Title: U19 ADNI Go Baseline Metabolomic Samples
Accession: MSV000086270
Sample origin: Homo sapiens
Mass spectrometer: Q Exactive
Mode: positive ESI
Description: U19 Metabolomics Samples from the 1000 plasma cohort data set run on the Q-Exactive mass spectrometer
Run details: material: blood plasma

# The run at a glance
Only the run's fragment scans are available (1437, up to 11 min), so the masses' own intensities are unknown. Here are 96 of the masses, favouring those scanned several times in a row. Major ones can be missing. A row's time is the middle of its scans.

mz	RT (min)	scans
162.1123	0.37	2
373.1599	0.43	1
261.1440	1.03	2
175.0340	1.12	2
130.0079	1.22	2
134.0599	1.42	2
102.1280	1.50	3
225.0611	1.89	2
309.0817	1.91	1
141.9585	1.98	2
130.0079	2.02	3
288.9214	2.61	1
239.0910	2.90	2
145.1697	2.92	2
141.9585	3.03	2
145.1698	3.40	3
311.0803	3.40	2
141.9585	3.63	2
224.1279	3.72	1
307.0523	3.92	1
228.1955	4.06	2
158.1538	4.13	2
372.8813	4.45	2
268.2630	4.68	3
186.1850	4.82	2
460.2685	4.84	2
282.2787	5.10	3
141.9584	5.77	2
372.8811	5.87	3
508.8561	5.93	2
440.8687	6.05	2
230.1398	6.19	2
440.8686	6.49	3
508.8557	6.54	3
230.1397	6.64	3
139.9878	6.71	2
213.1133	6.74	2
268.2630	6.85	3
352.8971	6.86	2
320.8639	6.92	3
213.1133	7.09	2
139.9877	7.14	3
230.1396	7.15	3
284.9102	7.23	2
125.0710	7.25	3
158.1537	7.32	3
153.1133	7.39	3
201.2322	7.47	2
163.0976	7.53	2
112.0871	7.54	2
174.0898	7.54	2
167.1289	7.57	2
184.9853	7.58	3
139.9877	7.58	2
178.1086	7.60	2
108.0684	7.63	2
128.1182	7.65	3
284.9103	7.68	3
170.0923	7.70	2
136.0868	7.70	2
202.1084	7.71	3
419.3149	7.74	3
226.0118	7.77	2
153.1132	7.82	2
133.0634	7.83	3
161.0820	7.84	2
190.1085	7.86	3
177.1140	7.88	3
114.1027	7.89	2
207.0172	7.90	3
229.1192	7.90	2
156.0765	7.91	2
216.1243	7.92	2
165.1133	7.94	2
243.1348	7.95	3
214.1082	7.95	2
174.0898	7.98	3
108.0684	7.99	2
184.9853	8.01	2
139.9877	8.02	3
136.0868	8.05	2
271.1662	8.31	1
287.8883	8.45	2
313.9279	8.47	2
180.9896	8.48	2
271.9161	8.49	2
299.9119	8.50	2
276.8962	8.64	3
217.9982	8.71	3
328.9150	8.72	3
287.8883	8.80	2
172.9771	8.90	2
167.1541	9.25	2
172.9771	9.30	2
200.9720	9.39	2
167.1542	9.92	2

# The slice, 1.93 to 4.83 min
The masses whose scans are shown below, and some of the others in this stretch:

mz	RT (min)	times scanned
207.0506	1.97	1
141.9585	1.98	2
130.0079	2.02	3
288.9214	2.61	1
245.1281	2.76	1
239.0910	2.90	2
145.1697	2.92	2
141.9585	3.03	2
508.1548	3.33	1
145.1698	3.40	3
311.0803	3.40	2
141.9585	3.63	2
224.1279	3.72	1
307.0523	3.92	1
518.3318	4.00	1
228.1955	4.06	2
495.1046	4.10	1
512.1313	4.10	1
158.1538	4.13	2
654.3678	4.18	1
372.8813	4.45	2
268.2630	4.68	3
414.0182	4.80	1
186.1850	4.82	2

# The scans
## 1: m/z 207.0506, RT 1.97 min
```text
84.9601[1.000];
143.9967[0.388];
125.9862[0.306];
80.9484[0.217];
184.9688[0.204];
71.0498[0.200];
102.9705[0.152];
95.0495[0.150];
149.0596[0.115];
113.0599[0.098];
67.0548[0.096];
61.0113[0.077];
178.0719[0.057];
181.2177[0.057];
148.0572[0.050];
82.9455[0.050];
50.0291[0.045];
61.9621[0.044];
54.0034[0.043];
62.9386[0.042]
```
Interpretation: Tentative composition C8H15O2S2+. Another ion of the same compound would help confirm this. Much of the strong signal is not assigned to this ion.

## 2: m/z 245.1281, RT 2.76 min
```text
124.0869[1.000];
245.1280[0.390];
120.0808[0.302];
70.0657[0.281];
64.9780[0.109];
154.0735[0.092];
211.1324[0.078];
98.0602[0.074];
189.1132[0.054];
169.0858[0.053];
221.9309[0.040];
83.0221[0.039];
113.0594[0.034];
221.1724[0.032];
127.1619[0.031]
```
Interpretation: The ion is C14H17N2O2+.

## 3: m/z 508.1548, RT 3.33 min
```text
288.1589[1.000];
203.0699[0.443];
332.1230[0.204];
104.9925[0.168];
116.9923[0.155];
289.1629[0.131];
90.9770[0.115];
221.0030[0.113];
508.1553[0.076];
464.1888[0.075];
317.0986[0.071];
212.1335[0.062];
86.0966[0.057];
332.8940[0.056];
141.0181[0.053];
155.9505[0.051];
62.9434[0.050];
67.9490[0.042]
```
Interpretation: Mass differences fit C6H8O6 to 332.1230. Fragments with one fitting formula: 141.0181 C6H5O4+, 86.0966 C5H12N+. Formula: undetermined. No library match.

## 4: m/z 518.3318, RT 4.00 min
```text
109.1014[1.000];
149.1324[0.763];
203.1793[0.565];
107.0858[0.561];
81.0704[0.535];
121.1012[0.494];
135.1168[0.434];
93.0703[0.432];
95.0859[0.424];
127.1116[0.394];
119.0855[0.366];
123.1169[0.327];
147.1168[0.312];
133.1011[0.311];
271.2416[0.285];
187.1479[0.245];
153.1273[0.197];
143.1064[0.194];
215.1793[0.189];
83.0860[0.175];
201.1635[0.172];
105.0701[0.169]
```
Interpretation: Tentative composition C26H48NO9+. Confidence 0.66.
Peaks:
- 271.2416 C20H31+
- 215.1793 C16H23+
- 203.1793 C15H23+
- 201.1635 C15H21+
- 187.1479 C14H19+
- 153.1273 C10H17O+
- 149.1324 C11H17+
- 147.1168 C11H15+
- 143.1064 C8H15O2+
- 135.1168 C10H15+
- 133.1011 C10H13+
- 127.1116 C8H15O+
- 123.1169 C9H15+
- 121.1012 C9H13+
- 119.0855 C9H11+
- 109.1014 C8H13+
- 107.0858 C8H11+
- 105.0701 C8H9+
- 95.0859 C7H11+
- 93.0703 C7H9+
- 83.0860 C6H11+
- 81.0704 C6H9+

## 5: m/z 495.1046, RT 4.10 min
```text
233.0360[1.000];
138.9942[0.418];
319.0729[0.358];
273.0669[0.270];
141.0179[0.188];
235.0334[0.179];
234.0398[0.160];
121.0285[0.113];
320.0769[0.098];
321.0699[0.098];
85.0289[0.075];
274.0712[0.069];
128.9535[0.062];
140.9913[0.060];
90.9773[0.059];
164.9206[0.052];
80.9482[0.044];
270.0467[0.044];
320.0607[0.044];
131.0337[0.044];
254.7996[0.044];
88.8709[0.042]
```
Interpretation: [M+H]+ of C23H23ClO10; a weak lead is Fenofibryl glucuronide, CC(C)(Oc1ccc(C(=O)c2ccc(Cl)cc2)cc1)C(=O)OC1OC(C(=O)O)C(O)C(O)C1O or something close to it. Confidence 0.68. Class: Benzene and substituted derivatives.
Peaks:
- 319.0729 C17H16ClO4+
- 273.0669 C16H14ClO2+
- 233.0360 C13H10ClO2+
- 141.0179 C6H5O4+
- 138.9942 C7H4ClO+
- 131.0337 C5H7O4+
- 121.0285 C7H5O2+
- 85.0289 C4H5O2+

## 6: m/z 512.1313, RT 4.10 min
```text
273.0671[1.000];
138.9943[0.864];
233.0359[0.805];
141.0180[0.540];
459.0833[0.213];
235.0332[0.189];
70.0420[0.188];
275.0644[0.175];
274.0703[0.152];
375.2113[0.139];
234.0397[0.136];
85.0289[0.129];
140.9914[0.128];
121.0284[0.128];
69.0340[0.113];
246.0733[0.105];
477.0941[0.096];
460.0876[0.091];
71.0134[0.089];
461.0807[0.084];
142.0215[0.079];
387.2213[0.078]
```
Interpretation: Comes out with scan 5, and the two masses fit one molecule, C23H23ClO10, as [M+H]+ there and [M+NH4]+ here. [M+NH4]+ of C23H23ClO10; a weak lead is Fenofibryl glucuronide, CC(C)(Oc1ccc(C(=O)c2ccc(Cl)cc2)cc1)C(=O)OC1OC(C(=O)O)C(O)C(O)C1O or something close to it. Confidence 0.63. Class: Benzene and substituted derivatives.
Peaks:
- 477.0941 C23H22ClO9+ (H2O + NH3 lost)
- 459.0833 C23H20ClO8+ (2 H2O + NH3 lost)
- 275.0644 C10H13NO8+•
- 273.0671 C16H14ClO2+
- 246.0733 C7H17ClNO6+
- 233.0359 C13H10ClO2+
- 141.0180 C6H5O4+
- 138.9943 C7H4ClO+
- 121.0284 C7H5O2+
- 85.0289 C4H5O2+
- 71.0134 C3H3O2+
- 69.0340 C4H5O+

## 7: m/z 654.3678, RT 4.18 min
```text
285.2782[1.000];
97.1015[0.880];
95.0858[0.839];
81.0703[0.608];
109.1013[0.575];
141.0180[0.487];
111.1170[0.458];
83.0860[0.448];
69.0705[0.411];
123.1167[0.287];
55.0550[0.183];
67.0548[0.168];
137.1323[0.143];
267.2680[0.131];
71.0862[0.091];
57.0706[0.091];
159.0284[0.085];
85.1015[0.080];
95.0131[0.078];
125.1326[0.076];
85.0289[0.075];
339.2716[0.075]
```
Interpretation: Formula candidates: C30H56NO14+, score 0.52. If right, neutral C30H52O14, [M+NH4]+. Under C30H56NO14+: assigned ions: 285.2782 C18H37O2+, 267.2680 C18H35O+, 159.0284 C6H7O5+, 141.0180 C6H5O4+, 137.1323 C10H17+, 125.1326 C9H17+, 123.1167 C9H15+, 111.1170 C8H15+, 109.1013 C8H13+, 97.1015 C7H13+, 95.0858 C7H11+, 95.0131 C5H3O2+, 85.1015 C6H13+, 85.0289 C4H5O2+, 83.0860 C6H11+, 81.0703 C6H9+, 71.0862 C5H11+, 69.0705 C5H9+, 67.0548 C5H7+, 57.0706 C4H9+, 55.0550 C4H7+. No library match.

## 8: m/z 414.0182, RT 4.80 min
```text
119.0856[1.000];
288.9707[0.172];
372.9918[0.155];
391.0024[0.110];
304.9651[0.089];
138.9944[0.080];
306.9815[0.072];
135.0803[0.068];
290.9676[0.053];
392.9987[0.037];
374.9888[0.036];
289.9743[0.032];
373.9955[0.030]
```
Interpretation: Fragments with one fitting formula: 135.0803 C9H11O+, 119.0856 C9H11+. Formula: undetermined. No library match.

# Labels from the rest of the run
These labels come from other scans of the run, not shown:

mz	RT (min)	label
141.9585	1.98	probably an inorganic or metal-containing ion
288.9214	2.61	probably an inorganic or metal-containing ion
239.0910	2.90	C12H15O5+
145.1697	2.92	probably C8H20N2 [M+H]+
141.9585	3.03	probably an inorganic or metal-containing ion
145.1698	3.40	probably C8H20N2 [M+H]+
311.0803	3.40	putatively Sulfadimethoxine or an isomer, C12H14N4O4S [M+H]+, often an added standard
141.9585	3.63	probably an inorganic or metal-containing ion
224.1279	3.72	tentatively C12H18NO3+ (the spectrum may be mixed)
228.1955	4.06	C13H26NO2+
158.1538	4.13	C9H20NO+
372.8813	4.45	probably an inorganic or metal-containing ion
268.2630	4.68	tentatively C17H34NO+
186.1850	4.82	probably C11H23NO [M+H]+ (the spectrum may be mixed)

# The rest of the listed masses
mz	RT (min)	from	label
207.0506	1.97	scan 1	tentatively C8H15O2S2+ (the spectrum may be mixed)
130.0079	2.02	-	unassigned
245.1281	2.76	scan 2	probably C14H17N2O2+
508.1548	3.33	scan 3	unassigned
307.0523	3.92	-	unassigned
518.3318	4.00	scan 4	tentatively C26H48NO9+
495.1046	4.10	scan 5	tentatively Fenofibryl glucuronide or an isomer, C23H23ClO10 [M+H]+
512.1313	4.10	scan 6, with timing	probably [M+NH4]+ of the molecule that gives 495.1046 (tentatively Fenofibryl glucuronide or an isomer)
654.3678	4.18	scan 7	unassigned
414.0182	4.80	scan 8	unassigned

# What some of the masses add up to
- At 4.10 min, 2 masses probably come from one molecule, tentatively Fenofibryl glucuronide or an isomer (C23H23ClO10): 495.1046 [M+H]+ and 512.1313 [M+NH4]+.